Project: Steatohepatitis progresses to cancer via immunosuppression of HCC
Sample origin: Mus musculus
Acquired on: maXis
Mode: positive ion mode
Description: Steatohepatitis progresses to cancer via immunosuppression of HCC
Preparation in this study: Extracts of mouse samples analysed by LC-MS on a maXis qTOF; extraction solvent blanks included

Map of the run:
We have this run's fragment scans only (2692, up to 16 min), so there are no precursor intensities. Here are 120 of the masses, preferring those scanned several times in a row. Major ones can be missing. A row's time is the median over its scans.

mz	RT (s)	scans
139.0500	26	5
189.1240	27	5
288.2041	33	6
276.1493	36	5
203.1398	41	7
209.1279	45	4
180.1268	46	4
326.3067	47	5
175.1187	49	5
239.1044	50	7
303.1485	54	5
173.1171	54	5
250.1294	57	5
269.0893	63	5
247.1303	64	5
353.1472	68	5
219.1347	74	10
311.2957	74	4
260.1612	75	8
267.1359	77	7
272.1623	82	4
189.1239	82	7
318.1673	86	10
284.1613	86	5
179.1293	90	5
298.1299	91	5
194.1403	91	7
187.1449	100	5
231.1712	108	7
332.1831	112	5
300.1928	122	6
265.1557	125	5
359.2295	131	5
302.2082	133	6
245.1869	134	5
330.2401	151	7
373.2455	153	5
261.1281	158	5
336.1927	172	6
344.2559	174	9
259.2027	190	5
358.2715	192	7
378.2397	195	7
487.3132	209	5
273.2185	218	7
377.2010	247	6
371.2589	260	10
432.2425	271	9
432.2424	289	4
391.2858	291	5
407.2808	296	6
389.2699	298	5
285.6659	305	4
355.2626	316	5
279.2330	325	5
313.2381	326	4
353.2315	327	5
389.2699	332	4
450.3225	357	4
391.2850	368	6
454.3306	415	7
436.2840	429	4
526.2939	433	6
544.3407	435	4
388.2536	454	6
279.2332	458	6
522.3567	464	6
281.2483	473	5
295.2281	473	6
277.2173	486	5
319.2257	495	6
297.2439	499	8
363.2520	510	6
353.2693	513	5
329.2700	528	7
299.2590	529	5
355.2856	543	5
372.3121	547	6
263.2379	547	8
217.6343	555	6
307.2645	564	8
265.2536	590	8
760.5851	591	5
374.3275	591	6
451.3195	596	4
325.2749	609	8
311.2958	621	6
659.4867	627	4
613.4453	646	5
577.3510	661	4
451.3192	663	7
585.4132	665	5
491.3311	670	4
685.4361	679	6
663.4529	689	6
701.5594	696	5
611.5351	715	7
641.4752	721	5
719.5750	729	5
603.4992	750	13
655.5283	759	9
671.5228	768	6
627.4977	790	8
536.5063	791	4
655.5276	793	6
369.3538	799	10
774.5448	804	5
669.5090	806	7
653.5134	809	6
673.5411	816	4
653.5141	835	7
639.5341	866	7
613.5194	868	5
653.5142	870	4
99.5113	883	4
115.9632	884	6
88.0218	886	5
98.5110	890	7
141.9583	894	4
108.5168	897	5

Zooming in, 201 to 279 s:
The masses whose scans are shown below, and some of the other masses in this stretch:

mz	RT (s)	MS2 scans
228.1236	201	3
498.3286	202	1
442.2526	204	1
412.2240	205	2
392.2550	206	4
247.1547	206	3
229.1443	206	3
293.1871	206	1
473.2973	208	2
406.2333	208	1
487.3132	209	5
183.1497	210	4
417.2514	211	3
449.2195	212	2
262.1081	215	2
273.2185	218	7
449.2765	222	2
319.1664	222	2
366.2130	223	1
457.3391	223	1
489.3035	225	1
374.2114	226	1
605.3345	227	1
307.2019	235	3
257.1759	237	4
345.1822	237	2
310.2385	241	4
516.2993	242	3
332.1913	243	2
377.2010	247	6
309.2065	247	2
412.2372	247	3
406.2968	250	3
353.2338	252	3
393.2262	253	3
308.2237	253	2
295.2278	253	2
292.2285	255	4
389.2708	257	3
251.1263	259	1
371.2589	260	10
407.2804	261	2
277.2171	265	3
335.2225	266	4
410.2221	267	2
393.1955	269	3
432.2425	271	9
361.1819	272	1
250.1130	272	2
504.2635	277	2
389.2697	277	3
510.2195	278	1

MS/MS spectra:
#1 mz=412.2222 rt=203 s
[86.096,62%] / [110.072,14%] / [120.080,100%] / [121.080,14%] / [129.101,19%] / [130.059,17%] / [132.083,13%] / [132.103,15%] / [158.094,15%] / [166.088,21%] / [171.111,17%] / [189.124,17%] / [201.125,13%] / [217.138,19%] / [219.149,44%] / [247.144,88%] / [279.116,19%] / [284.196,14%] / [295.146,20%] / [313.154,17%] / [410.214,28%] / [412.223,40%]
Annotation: Ion C23H30N3O4+, likely [M+H]+ of C23H29N3O4; structure open. A better scan would help confirm this.
Candidates for C23H29N3O4 [M+H]+, with the chance of each: Phe-Val-Phe, CC(C)C(NC(=O)C(N)Cc1ccccc1)C(=O)NC(Cc1ccccc1)C(=O)O: 0.24 | Val-Phe-Phe, CC(C)C(N)C(=O)NC(Cc1ccccc1)C(=O)NC(Cc1ccccc1)C(=O)O: 0.05 | something else: 0.71
Peak formulas, by exact mass: 86.096 C5H12N+ | 110.072 C5H8N3+ | 120.080 C8H10N+ | 132.103 C6H14NO2+ | 171.111 C8H15N2O2+ | 189.124 C8H17N2O3+ | 201.125 C12H15N3+• | 219.149 C13H19N2O+ | 247.144 C14H19N2O2+ | 279.116 C22H15+ | 313.154 C18H21N2O3+ loss of C5H9NO | 412.223 precursor

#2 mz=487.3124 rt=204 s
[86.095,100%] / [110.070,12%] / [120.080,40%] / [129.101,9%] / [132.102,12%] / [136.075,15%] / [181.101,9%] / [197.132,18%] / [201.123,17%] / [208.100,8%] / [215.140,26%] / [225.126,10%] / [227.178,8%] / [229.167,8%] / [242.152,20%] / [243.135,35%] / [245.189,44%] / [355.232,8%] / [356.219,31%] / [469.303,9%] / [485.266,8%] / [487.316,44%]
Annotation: Ion C23H43N4O7+, likely [M+H]+ of C23H42N4O7; structure open. A better scan would help confirm this.
Peak formulas, by exact mass: 120.080 C8H10N+ | 129.101 C6H13N2O+ | 132.102 C6H14NO2+ | 136.075 C8H10NO+ | 181.101 C14H13+ | 197.132 C15H17+ | 201.123 C9H17N2O3+ | 215.140 C13H17N3+• | 227.178 C17H23+ | 243.135 C11H19N2O4+ | 245.189 C17H25O+ | 355.232 C17H31N4O4+ | 469.303 C23H41N4O6+ loss of H2O | 487.316 precursor

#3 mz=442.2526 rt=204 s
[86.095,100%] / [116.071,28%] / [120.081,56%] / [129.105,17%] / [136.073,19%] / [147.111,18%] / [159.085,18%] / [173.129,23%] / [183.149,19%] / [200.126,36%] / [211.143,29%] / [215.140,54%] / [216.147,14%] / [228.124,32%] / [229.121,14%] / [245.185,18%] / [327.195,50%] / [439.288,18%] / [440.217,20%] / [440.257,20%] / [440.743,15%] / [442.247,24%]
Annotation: Ion C21H36N3O7+, likely [M+H]+ of C21H35N3O7; structure open. A better scan would help confirm this.
Peak formulas, by exact mass: 86.095 C5H12N+ | 116.071 C5H10NO2+ | 120.081 C8H10N+ | 147.111 C6H15N2O2+ | 173.129 C8H17N2O2+ | 183.149 C10H19N2O+ | 200.126 C10H18NO3+ | 211.143 C11H19N2O2+ | 215.140 C13H17N3+• | 228.124 C11H18NO4+ | 245.185 C12H25N2O3+ | 327.195 C19H25N3O2+•

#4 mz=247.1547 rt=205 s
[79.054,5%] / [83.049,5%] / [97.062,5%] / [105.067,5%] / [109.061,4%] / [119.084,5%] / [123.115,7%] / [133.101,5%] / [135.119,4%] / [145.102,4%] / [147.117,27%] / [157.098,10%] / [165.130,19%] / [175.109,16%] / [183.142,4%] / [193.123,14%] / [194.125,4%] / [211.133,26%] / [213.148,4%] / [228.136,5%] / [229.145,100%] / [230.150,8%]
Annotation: Best ion formula, uncertain: C12H23O5+. A better scan would help confirm this.

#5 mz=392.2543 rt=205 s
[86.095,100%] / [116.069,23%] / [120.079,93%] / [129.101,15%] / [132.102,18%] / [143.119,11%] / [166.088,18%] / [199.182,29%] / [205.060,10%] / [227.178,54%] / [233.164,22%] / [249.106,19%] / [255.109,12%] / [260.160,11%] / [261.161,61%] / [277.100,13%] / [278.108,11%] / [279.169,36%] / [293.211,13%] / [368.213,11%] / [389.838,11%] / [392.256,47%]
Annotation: Best ion formula, uncertain: C21H34N3O4+.

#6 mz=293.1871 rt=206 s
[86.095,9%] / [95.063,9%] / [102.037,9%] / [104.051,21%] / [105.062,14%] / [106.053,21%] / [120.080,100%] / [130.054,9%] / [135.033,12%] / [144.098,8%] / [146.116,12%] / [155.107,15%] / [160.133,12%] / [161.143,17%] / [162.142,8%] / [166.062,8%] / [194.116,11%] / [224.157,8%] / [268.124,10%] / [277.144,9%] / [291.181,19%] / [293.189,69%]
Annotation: Candidate ion formulas, none certain: C16H25N2O3+, score 0.20. Mass differences fit C5H8O4 to 161.143. By mass alone: 120.080 C8H10N+.

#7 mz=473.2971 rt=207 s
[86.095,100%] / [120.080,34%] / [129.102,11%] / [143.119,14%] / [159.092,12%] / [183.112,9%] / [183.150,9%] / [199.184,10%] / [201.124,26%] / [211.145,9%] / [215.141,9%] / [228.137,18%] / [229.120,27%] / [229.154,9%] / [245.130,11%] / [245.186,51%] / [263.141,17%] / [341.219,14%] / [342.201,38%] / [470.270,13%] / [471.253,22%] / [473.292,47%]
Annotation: Best ion formula, uncertain: C22H41N4O7+. This spectrum alone may not be enough to confirm it.
Peak formulas, by exact mass: 86.095 C5H12N+ | 120.080 C8H10N+ | 129.102 C6H13N2O+ | 159.092 C10H11N2+ | 183.112 C9H15N2O2+ | 183.150 C10H19N2O+ | 201.124 C9H17N2O3+ | 211.145 C11H19N2O2+ | 228.137 C15H18NO+ | 229.154 C11H21N2O3+ | 245.130 C19H17+ | 245.186 C12H25N2O3+ | 342.201 C16H28N3O5+ | 473.292 precursor

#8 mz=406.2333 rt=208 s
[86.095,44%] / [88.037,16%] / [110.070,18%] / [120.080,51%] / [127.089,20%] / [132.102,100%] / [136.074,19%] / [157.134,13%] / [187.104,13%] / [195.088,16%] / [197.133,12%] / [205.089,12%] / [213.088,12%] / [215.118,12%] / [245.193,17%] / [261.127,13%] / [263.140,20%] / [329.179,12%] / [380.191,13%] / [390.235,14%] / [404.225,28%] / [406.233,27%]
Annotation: Best ion formula, uncertain: C21H32N3O5+. A better scan would help confirm this.
Peak formulas, by exact mass: 120.080 C8H10N+ | 132.102 C6H14NO2+ | 157.134 C8H17N2O+ | 195.088 C10H13NO3+• | 197.133 C15H17+ | 205.089 C15H11N+• | 213.088 C12H11N3O+• | 215.118 C13H15N2O+ | 261.127 C19H17O+ | 263.140 C14H19N2O3+ | 406.233 precursor

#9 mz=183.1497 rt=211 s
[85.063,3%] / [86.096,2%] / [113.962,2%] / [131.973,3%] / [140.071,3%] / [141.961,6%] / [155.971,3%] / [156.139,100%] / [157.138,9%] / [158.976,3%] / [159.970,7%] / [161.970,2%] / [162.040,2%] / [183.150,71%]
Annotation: Ion C10H19N2O+, likely [M+H]+ of C10H18N2O; structure open. A better scan would help confirm this.
Peak formulas, by exact mass: 156.139 C9H18NO+ loss of HCN | 183.150 precursor

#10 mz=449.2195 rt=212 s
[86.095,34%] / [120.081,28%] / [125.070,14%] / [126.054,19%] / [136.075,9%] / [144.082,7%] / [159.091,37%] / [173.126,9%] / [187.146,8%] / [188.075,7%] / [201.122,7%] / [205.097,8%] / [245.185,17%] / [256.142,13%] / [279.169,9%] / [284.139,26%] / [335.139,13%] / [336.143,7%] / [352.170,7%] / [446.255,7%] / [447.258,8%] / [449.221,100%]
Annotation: By mass alone: 159.091 C10H11N2+, 120.081 C8H10N+, 86.095 C5H12N+.

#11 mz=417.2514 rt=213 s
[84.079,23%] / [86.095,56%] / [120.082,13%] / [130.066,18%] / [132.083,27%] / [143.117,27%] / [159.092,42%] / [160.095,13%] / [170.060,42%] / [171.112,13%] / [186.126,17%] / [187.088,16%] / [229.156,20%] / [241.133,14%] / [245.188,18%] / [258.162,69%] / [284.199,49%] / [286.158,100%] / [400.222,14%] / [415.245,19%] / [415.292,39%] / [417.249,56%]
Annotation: Ion C22H33N4O4+, likely [M+H]+ of C22H32N4O4; structure open.
Peak formulas, by exact mass: 86.095 C5H12N+ | 143.117 C7H15N2O+ | 159.092 C10H11N2+ | 170.060 C11H8NO+ | 171.112 C8H15N2O2+ | 186.126 C13H16N+ | 229.156 C11H21N2O3+ | 241.133 C15H17N2O+ | 258.162 C17H22O2+• | 286.158 C21H20N+ | 400.222 C22H30N3O4+ loss of NH3 | 417.249 precursor

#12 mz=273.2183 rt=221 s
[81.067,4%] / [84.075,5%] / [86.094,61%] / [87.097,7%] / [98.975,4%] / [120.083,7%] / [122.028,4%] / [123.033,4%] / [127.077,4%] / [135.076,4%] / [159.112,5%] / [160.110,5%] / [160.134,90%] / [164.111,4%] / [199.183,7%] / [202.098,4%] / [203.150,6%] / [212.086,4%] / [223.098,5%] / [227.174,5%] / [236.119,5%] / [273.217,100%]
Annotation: Ion C14H29N2O3+, likely [M+H]+ of C14H28N2O3; structure open. Likely class: Carboxylic acids and derivatives.
Peak formulas, by exact mass: 135.076 C4H11N2O3+ | 159.112 C7H15N2O2+ | 160.134 C8H18NO2+ | 227.174 C12H23N2O2+ loss of C2H6O | 273.217 precursor

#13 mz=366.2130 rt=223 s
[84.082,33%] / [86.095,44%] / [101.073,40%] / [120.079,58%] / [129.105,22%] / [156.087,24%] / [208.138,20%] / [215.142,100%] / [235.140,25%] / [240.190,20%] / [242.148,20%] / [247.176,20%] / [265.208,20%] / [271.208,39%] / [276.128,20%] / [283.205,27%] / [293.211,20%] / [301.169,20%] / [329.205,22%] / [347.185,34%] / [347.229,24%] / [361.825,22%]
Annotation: By mass alone: 84.082 C5H10N+.

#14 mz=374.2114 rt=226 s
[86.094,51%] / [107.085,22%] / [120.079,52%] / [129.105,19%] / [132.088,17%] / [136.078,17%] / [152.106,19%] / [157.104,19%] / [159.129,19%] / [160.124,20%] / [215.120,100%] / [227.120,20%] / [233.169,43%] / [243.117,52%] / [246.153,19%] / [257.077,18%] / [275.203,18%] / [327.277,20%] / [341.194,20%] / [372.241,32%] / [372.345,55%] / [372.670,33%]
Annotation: Best ion formula, uncertain: C17H32N3O4S+.
Peak formulas, by exact mass: 107.085 C8H11+ | 136.078 C5H14NOS+ | 152.106 C9H14NO+ | 157.104 C9H17S+ | 160.124 C12H16+• | 215.120 C10H19N2OS+ | 227.120 C11H19N2OS+ | 233.169 C11H25N2OS+ | 243.117 C11H19N2O2S+ | 246.153 C12H24NO2S+ | 275.203 C15H31O2S+ loss of C2HN3O2

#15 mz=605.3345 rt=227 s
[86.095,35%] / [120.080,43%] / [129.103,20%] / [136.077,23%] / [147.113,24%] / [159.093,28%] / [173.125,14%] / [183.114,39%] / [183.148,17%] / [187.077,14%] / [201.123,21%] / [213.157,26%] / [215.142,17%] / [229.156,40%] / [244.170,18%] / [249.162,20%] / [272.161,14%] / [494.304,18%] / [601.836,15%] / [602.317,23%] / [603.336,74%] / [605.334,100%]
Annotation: By mass alone: 129.103 C6H13N2O+, 120.080 C8H10N+, 86.095 C5H12N+.

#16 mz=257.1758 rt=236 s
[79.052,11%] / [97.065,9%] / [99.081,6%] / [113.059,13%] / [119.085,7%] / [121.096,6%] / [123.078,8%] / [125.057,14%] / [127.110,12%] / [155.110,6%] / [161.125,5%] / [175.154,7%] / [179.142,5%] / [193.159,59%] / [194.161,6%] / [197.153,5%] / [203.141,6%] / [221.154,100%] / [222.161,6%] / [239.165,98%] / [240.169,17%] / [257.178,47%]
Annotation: Ion C14H25O4+, likely [M+H]+ of C14H24O4; structure open.
Peak formulas, by exact mass: 97.065 C6H9O+ | 99.081 C6H11O+ | 113.059 C6H9O2+ | 119.085 C9H11+ | 127.110 C8H15O+ | 179.142 C12H19O+ loss of C2H6O3 | 193.159 C13H21O+ loss of CH2O2 + H2O | 197.153 C12H21O2+ loss of C2H4O2 | 221.154 C14H21O2+ loss of 2 H2O | 239.165 C14H23O3+ loss of H2O

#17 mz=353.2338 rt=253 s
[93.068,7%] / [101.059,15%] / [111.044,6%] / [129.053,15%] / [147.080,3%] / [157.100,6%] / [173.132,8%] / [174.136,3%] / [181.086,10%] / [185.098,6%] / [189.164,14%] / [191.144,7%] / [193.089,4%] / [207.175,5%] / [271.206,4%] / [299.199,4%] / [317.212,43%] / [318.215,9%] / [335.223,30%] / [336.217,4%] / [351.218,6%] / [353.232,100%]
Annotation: Ion formula C20H33O5+; adduct and structure open.
Peak formulas, by exact mass: 101.059 C5H9O2+ | 111.044 C6H7O2+ | 147.080 C10H11O+ | 157.100 C12H13+ | 173.132 C13H17+ | 181.086 C10H13O3+ | 189.164 C14H21+ | 191.144 C13H19O+ | 207.175 C14H23O+ | 271.206 C19H27O+ | 299.199 C20H27O2+ loss of 3 H2O | 317.212 C20H29O3+ loss of 2 H2O | 335.223 C20H31O4+ loss of H2O | 353.232 precursor

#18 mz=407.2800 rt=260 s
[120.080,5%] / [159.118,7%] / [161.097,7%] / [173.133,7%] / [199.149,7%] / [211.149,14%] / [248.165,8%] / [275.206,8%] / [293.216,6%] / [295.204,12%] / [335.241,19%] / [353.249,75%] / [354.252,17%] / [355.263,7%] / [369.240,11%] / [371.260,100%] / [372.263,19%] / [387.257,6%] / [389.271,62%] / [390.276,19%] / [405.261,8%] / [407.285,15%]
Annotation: Tentatively 3-alpha-7-beta-12-keto, CC(CCC(=O)O)C1CCC2C3C(O)CC4CC(O)CCC4(C)C3CC(=O)C12C (C24H38O5, [M+H]+).

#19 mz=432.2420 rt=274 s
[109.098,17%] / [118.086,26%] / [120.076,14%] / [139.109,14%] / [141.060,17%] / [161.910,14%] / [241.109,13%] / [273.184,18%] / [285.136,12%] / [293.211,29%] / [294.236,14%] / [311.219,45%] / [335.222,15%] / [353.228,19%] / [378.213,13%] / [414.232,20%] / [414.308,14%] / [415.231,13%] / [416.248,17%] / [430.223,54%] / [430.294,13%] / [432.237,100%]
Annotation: Mass differences fit H2O to 414.232. By mass alone: 118.086 C5H12NO2+.

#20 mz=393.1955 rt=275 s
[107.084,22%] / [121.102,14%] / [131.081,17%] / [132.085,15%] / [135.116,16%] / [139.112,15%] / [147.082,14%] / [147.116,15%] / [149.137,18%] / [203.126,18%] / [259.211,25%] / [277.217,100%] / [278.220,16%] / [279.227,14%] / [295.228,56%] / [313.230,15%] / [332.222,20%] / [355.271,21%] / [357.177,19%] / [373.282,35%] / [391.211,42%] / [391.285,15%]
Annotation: By mass alone: 135.116 C10H15+, 121.102 C9H13+.

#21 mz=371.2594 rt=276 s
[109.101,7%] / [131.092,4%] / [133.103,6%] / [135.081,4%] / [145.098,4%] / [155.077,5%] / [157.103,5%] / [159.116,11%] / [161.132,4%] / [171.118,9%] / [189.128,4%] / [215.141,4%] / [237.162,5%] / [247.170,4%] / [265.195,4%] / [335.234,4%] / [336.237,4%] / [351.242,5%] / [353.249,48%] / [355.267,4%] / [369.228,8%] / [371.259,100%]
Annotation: This mass peaks at the same time as that of scan 18, and the two masses fit one molecule, C24H38O5, as [M+H]+ there and [M+H-2H2O]+ here. The ion is then C24H35O3+.
Peak formulas, by exact mass: 109.101 C8H13+ | 135.081 C9H11O+ | 159.116 C12H15+ | 161.132 C12H17+ | 171.118 C13H15+ | 189.128 C13H17O+ | 237.162 C18H21+ | 247.170 C16H23O2+ | 265.195 C20H25+ | 335.234 C24H31O+ loss of 2 H2O | 353.249 C24H33O2+ loss of H2O | 371.259 precursor

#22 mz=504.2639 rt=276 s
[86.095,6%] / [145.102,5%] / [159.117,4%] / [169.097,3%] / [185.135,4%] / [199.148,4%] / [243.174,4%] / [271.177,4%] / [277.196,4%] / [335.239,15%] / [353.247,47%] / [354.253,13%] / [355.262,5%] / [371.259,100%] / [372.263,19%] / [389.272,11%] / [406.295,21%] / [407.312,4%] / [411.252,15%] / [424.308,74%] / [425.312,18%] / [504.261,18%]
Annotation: Best ion formula, uncertain: C24H42NO8S+. A better scan would help confirm this.
Peak formulas, by exact mass: 145.102 C11H13+ | 159.117 C12H15+ | 185.135 C11H21S+ | 199.148 C15H19+ | 335.239 C21H35OS+ | 371.259 C21H39O3S+ | 389.272 C21H41O4S+ | 406.295 C24H40NO4+ loss of H2O4S | 424.308 C24H42NO5+ loss of SO3

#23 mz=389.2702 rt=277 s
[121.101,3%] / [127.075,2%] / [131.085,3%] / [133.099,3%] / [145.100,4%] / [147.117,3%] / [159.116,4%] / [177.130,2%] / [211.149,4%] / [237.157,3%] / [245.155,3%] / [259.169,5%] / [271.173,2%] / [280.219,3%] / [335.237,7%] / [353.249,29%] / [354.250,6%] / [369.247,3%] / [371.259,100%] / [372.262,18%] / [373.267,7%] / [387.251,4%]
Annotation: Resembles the [M+H-H2O]+ spectrum of 12-Ketolithocholic acid (CC(CCC(=O)O)C1CCC2C3CCC4CC(O)CCC4(C)C3CC(=O)C12C, m/z 373.2737); the precursor differs by +O. Ion formula C24H37O4+. The scaffold is a hypothesis.
Peak formulas, by exact mass: 121.101 C9H13+ | 145.100 C11H13+ | 147.117 C11H15+ | 159.116 C12H15+ | 259.169 C17H23O2+ | 335.237 C24H31O+ loss of 3 H2O | 353.249 C24H33O2+ loss of 2 H2O | 371.259 C24H35O3+ loss of H2O

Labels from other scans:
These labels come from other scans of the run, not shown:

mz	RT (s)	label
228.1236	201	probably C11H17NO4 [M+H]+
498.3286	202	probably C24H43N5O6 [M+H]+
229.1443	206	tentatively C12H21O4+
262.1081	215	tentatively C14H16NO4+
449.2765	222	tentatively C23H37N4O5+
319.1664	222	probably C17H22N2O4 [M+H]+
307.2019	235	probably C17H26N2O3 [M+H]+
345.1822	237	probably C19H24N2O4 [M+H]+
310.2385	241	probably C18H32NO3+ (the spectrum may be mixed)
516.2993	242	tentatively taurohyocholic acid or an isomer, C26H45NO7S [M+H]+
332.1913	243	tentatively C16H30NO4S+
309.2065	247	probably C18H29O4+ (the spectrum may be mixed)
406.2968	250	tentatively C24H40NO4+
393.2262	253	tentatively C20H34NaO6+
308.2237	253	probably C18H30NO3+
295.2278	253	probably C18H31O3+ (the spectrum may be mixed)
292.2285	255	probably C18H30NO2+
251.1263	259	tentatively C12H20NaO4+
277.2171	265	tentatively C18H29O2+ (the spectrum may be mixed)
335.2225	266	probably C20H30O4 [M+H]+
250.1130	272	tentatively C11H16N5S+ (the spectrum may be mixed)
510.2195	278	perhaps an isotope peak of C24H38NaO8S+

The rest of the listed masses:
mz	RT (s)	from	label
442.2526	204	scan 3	probably C21H35N3O7 [M+H]+
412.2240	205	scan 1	probably C23H29N3O4 [M+H]+
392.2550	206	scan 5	tentatively C21H34N3O4+
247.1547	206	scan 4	tentatively C12H23O5+
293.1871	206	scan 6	unlabelled
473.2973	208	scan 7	tentatively C22H41N4O7+
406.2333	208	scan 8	tentatively C21H32N3O5+
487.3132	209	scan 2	probably C23H42N4O7 [M+H]+
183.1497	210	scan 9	probably C10H18N2O [M+H]+
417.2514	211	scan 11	probably C22H32N4O4 [M+H]+
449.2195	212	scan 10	unlabelled
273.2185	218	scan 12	probably C14H28N2O3 [M+H]+
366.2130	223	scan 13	unlabelled
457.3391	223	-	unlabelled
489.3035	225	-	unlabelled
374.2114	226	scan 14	tentatively C17H32N3O4S+
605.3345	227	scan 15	unlabelled
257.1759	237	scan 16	probably C14H24O4 [M+H]+
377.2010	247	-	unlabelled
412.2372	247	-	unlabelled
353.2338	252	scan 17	C20H33O5+
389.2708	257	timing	probably [M+H-H2O]+ of the molecule that gives 407.2804 (tentatively 3-alpha-7-beta-12-keto)
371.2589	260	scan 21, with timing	probably [M+H-2H2O]+ of the molecule that gives 407.2804 (tentatively 3-alpha-7-beta-12-keto)
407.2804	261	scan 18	tentatively 3-alpha-7-beta-12-keto, C24H38O5 [M+H]+
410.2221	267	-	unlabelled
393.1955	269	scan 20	unlabelled
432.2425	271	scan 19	unlabelled
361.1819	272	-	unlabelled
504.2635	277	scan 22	tentatively C24H42NO8S+
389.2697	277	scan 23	C24H37O4+

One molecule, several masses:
- At 261 s, 3 masses probably come from one molecule, tentatively 3-alpha-7-beta-12-keto (C24H38O5): 407.2804 [M+H]+, 389.2708 [M+H-H2O]+ and 371.2589 [M+H-2H2O]+.